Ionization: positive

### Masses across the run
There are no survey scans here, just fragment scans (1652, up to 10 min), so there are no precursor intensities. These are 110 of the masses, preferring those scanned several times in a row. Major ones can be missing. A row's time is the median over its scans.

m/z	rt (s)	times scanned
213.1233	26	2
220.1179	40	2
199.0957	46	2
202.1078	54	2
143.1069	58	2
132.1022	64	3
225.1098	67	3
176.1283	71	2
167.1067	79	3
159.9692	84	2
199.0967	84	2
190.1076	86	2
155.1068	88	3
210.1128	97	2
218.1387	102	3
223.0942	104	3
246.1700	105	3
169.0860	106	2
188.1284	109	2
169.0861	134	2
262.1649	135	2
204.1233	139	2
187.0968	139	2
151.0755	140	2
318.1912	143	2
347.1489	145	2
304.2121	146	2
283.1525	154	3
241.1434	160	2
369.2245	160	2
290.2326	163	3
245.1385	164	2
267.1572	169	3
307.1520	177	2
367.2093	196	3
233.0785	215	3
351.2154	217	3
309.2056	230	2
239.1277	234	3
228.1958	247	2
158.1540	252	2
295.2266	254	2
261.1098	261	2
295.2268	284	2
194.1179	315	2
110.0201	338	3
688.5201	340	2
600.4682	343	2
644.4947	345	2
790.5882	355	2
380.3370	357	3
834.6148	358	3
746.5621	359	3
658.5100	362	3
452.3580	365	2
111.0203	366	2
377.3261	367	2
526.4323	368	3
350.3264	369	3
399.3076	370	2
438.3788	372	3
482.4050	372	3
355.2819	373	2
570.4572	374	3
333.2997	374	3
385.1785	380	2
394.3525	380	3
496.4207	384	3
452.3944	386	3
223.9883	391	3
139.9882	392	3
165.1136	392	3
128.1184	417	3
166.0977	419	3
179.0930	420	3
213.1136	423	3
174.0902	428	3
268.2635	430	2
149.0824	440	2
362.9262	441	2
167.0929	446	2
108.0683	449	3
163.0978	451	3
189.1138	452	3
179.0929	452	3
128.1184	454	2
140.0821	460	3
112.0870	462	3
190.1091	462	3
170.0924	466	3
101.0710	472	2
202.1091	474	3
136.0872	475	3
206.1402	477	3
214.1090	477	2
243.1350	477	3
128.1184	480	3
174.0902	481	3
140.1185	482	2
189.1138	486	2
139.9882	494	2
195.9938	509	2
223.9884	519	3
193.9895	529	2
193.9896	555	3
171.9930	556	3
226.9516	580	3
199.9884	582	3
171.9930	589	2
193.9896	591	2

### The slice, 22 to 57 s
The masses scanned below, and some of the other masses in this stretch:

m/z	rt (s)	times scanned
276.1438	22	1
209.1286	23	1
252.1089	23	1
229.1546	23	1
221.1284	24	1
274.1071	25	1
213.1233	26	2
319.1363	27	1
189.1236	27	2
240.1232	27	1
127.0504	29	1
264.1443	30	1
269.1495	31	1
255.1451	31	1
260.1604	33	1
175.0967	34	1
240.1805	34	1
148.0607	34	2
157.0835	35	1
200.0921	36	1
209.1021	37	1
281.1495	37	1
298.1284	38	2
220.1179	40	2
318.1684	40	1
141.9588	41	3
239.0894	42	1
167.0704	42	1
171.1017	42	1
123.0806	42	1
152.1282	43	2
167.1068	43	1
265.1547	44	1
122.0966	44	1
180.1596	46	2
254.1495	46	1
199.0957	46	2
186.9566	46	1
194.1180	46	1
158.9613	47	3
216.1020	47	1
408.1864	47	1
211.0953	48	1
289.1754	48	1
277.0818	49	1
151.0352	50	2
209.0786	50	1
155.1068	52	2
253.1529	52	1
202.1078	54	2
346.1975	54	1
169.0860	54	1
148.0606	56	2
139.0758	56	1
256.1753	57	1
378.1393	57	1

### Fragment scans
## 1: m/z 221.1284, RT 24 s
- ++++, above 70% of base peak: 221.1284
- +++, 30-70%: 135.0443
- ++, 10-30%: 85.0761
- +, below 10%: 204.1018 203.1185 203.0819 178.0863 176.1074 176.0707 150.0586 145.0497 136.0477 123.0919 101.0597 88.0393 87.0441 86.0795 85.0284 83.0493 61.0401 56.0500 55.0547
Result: C12H17N2O2+; most likely C12H16N2O2 as [M+H]+. No structure assigned. Class: Benzene and substituted derivatives.
Chance of each structure for C12H16N2O2 [M+H]+: 3-(piperazin-1-ylmethyl)benzoic acid, O=C(O)c1cccc(CN2CCNCC2)c1: 49% | none of these: 51%
Annotated peaks: m/z 56.0500 C3H6N+ | m/z 85.0761 C4H9N2+ | m/z 88.0393 C3H6NO2+ | m/z 101.0597 C5H9O2+ | m/z 123.0919 C7H11N2+ | m/z 135.0443 C8H7O2+ | m/z 176.0707 C10H10NO2+ | m/z 221.1284 C12H17N2O2+ precursor

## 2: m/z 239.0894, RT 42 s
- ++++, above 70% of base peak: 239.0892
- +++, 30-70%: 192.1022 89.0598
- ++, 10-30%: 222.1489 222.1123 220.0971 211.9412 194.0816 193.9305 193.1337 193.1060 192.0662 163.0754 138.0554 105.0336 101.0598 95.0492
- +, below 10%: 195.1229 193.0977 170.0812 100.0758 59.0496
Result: By mass alone: 170.0812 C8H12NO3+, 101.0598 C5H9O2+, 100.0758 C5H10NO+, 95.0492 C6H7O+, 89.0598 C4H9O2+, 59.0496 C3H7O+.

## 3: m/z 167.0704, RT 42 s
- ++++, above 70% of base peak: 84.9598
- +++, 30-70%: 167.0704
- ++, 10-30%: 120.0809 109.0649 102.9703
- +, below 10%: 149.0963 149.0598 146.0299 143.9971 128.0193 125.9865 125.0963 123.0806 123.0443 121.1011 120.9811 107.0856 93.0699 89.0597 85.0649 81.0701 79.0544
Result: By mass alone: 123.0806 C8H11O+, 109.0649 C7H9O+, 107.0856 C8H11+.

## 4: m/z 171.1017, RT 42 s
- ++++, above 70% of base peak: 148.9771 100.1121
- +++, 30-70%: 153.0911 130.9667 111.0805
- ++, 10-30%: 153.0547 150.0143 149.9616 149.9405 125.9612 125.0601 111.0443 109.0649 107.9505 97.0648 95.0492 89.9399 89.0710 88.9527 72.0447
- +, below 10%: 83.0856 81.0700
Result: C9H15O3+; most likely C9H14O3 as [M+H]+. No structure assigned. Some main peaks are unassigned, so the spectrum may be mixed.

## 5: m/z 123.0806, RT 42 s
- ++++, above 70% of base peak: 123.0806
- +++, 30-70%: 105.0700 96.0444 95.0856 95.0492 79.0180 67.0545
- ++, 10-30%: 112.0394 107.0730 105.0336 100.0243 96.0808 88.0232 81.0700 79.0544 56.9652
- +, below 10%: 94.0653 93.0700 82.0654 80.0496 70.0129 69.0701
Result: C8H11O+; most likely C8H10O as [M+H]+. No structure assigned.
Chance of each structure for C8H10O [M+H]+: 1-Phenylethanol, CC(O)c1ccccc1: 12% | 2-Phenylethanol, OCCc1ccccc1: 5% | 2-Methylbenzyl alcohol, Cc1ccccc1CO: 5% | none of these: 78%
Annotated peaks: m/z 67.0545 C5H7+ | m/z 69.0701 C5H9+ | m/z 79.0180 C5H3O+ | m/z 79.0544 C6H7+ | m/z 81.0700 C6H9+ | m/z 93.0700 C7H9+ | m/z 95.0492 C6H7O+ | m/z 95.0856 C7H11+ | m/z 105.0700 C8H9+ | m/z 123.0806 C8H11O+ precursor

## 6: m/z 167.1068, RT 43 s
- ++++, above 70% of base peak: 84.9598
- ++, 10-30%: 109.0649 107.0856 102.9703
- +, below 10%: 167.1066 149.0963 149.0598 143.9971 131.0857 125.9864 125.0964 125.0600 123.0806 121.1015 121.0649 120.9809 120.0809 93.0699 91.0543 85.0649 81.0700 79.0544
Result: C10H15O2+; most likely C10H14O2 as [M+H]+. No structure assigned. Some main peaks are unassigned, so the spectrum may be mixed.

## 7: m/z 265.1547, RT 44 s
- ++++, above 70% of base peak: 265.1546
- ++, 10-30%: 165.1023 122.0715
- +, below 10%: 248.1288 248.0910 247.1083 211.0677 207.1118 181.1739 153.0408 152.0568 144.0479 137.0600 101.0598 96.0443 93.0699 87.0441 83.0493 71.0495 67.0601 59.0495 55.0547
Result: The ion is C14H21N2O3+. This scan alone may not settle the call.
Annotated peaks: m/z 55.0547 C4H7+ | m/z 59.0495 C3H7O+ | m/z 71.0495 C4H7O+ | m/z 83.0493 C5H7O+ | m/z 87.0441 C4H7O2+ | m/z 93.0699 C7H9+ | m/z 96.0443 C5H6NO+ | m/z 101.0598 C5H9O2+ | m/z 137.0600 C8H9O2+ | m/z 165.1023 C9H13N2O+ | m/z 248.1288 C14H18NO3+ | m/z 265.1546 C14H21N2O3+ precursor

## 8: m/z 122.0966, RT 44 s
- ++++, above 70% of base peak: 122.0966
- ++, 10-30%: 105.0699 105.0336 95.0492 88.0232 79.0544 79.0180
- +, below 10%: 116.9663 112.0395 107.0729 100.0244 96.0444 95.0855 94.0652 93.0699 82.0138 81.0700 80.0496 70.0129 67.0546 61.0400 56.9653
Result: The ion is C8H12N+. This scan alone may not settle the call.

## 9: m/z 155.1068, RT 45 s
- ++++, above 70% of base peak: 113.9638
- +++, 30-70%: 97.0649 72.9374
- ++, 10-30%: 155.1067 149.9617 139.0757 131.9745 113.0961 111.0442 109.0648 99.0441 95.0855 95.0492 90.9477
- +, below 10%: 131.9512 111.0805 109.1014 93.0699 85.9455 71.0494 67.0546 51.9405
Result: C9H15O2+; most likely C9H14O2 as [M+H]+. No structure assigned.

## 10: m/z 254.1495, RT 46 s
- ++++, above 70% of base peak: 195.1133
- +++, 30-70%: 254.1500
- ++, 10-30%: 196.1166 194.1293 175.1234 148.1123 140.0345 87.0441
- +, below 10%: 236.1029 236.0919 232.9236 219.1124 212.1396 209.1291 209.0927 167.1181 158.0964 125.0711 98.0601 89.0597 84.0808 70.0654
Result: Tentative composition C12H20N3O3+.
Annotated peaks: m/z 70.0654 C4H8N+ | m/z 84.0808 C5H10N+ | m/z 87.0441 C4H7O2+ | m/z 98.0601 C5H8NO+ | m/z 125.0711 C6H9N2O+ | m/z 140.0345 C6H6NO3+ | m/z 148.1123 C10H14N+ | m/z 158.0964 C11H12N+ | m/z 167.1181 C9H15N2O+ | m/z 175.1234 C11H15N2+ | m/z 194.1293 C10H16N3O+ | m/z 195.1133 C10H15N2O2+ | m/z 209.0927 C10H13N2O3+ | m/z 209.1291 C11H17N2O2+ | m/z 212.1396 C10H18N3O2+ | m/z 219.1124 C12H15N2O2+ | m/z 254.1500 C12H20N3O3+ precursor

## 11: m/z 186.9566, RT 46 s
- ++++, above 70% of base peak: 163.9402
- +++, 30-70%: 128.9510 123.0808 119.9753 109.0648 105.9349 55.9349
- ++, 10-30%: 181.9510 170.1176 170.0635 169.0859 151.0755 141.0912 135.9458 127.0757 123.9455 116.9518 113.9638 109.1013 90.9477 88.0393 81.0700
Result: Reads as inorganic or metal-containing ion.

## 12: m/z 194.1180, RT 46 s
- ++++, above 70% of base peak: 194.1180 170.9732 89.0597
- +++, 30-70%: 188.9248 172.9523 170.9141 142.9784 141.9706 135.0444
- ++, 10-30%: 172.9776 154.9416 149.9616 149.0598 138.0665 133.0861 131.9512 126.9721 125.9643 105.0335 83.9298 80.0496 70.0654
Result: The ion is C11H16NO2+. This scan alone may not settle the call. Some main peaks are unassigned, so the spectrum may be mixed.

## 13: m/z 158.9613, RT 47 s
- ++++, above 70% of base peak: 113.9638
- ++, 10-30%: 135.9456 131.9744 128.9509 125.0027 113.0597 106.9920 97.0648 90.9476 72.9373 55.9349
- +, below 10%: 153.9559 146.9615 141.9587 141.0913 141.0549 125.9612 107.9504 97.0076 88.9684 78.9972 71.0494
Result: Reads as salt cluster ion.

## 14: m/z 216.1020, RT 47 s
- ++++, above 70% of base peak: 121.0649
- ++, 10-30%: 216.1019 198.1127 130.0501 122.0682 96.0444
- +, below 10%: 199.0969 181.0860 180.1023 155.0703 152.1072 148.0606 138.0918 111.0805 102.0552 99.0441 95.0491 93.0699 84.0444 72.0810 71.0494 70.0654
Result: Tentative composition C13H14NO2+.
Annotated peaks: m/z 70.0654 C4H8N+ | m/z 84.0444 C4H6NO+ | m/z 96.0444 C5H6NO+ | m/z 121.0649 C8H9O+ | m/z 216.1019 C13H14NO2+ precursor

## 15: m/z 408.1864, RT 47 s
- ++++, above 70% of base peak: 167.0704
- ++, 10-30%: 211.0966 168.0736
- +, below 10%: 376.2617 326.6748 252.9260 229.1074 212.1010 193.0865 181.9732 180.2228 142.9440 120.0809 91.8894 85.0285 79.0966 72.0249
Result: Tentatively COc1cc(CC(O)CO)cc(OC)c1OC1OC(CO)C(O)C(O)C1O or a related isomer (C17H26O10, [M+NH4]+).
Annotated peaks: m/z 167.0704 C9H11O3+ | m/z 193.0865 C11H13O3+ | m/z 211.0966 C11H15O4+ | m/z 229.1074 C11H17O5+

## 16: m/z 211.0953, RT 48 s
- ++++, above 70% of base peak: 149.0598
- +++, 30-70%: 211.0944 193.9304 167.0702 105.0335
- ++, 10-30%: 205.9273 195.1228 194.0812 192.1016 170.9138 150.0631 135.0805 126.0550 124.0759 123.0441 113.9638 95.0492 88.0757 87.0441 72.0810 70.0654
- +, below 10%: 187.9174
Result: By mass alone: 135.0805 C9H11O+, 123.0441 C7H7O2+, 95.0492 C6H7O+, 88.0757 C4H10NO+, 87.0441 C4H7O2+, 72.0810 C4H10N+, 70.0654 C4H8N+.

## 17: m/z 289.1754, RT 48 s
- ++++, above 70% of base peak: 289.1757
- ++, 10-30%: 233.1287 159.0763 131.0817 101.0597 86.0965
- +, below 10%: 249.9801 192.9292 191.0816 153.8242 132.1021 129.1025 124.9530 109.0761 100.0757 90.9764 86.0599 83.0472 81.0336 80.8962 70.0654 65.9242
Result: C13H25N2O5+; most likely C13H24N2O5 as [M+H]+. No structure assigned. This scan alone may not settle the call.
Annotated peaks: m/z 70.0654 C4H8N+ | m/z 81.0336 C5H5O+ | m/z 86.0599 C4H8NO+ | m/z 86.0965 C5H12N+ | m/z 100.0757 C5H10NO+ | m/z 101.0597 C5H9O2+ | m/z 109.0761 C6H9N2+ | m/z 129.1025 C6H13N2O+ | m/z 131.0817 C5H11N2O2+ | m/z 132.1021 C6H14NO2+ | m/z 159.0763 C6H11N2O3+ | m/z 191.0816 C10H11N2O2+ | m/z 289.1757 C13H25N2O5+ precursor

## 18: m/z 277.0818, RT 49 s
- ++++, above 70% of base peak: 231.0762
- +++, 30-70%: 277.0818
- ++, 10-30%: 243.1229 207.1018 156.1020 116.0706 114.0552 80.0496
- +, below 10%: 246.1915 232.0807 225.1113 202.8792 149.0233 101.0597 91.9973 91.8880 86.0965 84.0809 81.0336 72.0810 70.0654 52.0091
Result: Tentative composition C13H13N2O5+. This scan alone may not settle the call.
Annotated peaks: m/z 70.0654 C4H8N+ | m/z 80.0496 C5H6N+ | m/z 81.0336 C5H5O+ | m/z 91.9973 CH2NO4+ | m/z 101.0597 C5H9O2+ | m/z 114.0552 C5H8NO2+ | m/z 149.0233 C8H5O3+ | m/z 231.0762 C12H11N2O3+ | m/z 277.0818 C13H13N2O5+ precursor

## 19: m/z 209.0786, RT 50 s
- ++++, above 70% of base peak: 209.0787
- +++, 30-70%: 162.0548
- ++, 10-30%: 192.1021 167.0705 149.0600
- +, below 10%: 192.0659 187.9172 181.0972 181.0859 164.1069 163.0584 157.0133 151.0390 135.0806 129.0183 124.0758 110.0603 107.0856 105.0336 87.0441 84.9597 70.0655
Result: By mass alone: 167.0705 C9H11O3+, 129.0183 C5H5O4+, 107.0856 C8H11+, 87.0441 C4H7O2+, 70.0655 C4H8N+.

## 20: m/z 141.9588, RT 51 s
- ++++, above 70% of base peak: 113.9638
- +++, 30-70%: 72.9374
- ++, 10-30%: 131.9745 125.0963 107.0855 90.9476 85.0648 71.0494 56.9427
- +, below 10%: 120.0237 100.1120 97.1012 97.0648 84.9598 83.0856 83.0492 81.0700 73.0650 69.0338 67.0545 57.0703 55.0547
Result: Likely iron adduct ion: FeC3H4NO2+.

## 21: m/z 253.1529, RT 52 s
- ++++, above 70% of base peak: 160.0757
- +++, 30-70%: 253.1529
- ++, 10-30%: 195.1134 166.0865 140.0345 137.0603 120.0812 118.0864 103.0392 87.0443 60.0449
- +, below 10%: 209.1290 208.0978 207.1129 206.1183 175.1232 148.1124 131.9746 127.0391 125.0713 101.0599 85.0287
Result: Tentative composition C11H22N2NaO3+. This scan alone may not settle the call.

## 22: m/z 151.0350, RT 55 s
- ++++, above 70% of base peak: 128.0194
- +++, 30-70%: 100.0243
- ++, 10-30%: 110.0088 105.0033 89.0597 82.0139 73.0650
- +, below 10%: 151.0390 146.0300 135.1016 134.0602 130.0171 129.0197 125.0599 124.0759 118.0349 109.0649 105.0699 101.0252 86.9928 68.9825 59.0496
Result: Likely magnesium adduct ion: MgC5H7N2O2+.

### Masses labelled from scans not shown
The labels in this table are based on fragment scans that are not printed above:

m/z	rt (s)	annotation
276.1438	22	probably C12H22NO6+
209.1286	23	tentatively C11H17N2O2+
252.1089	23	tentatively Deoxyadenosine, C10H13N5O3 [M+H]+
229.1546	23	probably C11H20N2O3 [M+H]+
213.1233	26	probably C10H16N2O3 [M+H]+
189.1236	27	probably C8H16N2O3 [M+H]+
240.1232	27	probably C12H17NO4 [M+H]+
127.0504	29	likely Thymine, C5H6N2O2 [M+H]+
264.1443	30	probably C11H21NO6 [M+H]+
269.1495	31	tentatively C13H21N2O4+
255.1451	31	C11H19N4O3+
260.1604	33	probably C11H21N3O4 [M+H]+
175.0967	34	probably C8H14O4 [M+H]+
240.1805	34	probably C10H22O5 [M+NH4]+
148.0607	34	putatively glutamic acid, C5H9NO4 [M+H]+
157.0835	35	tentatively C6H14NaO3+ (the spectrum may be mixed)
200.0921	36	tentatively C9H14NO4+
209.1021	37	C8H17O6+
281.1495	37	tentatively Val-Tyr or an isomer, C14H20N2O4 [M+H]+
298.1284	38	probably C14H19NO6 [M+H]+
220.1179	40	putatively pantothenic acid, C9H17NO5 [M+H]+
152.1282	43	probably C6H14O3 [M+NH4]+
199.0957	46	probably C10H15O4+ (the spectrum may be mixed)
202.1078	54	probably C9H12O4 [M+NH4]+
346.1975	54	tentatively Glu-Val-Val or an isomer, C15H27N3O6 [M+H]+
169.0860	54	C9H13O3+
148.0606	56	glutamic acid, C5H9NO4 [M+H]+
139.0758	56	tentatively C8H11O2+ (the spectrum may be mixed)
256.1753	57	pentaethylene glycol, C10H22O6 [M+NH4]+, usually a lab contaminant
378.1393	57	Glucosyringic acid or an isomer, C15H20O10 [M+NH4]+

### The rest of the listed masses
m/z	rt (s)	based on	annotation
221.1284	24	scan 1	probably C12H16N2O2 [M+H]+
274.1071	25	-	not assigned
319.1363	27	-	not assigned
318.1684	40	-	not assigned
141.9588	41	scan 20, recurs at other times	probably an iron adduct ion (perhaps background, or a peak's tail)
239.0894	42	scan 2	not assigned
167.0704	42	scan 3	not assigned
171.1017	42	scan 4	probably C9H14O3 [M+H]+ (the spectrum may be mixed)
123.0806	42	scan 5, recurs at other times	probably C8H10O [M+H]+ (perhaps background, or a peak's tail)
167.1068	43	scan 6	probably C10H14O2 [M+H]+ (the spectrum may be mixed)
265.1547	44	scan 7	probably C14H21N2O3+
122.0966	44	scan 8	probably C8H12N+
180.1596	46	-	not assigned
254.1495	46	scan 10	tentatively C12H20N3O3+
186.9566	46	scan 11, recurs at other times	probably an inorganic or metal-containing ion (perhaps background, or a peak's tail)
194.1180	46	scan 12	probably C11H16NO2+ (the spectrum may be mixed)
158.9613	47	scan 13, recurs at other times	probably a salt cluster ion (perhaps background, or a peak's tail)
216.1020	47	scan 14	tentatively C13H14NO2+
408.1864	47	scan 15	tentatively COc1cc(CC(O)CO)cc(OC)c1OC1OC(CO)C(O)C(O)C1O or an isomer, C17H26O10 [M+NH4]+
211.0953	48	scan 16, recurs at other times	not assigned (perhaps background, or a peak's tail)
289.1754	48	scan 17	probably C13H24N2O5 [M+H]+
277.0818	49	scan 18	tentatively C13H13N2O5+
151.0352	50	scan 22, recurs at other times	probably a magnesium adduct ion (perhaps background, or a peak's tail)
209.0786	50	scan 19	not assigned
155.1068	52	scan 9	probably C9H14O2 [M+H]+
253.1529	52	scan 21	tentatively C11H22N2NaO3+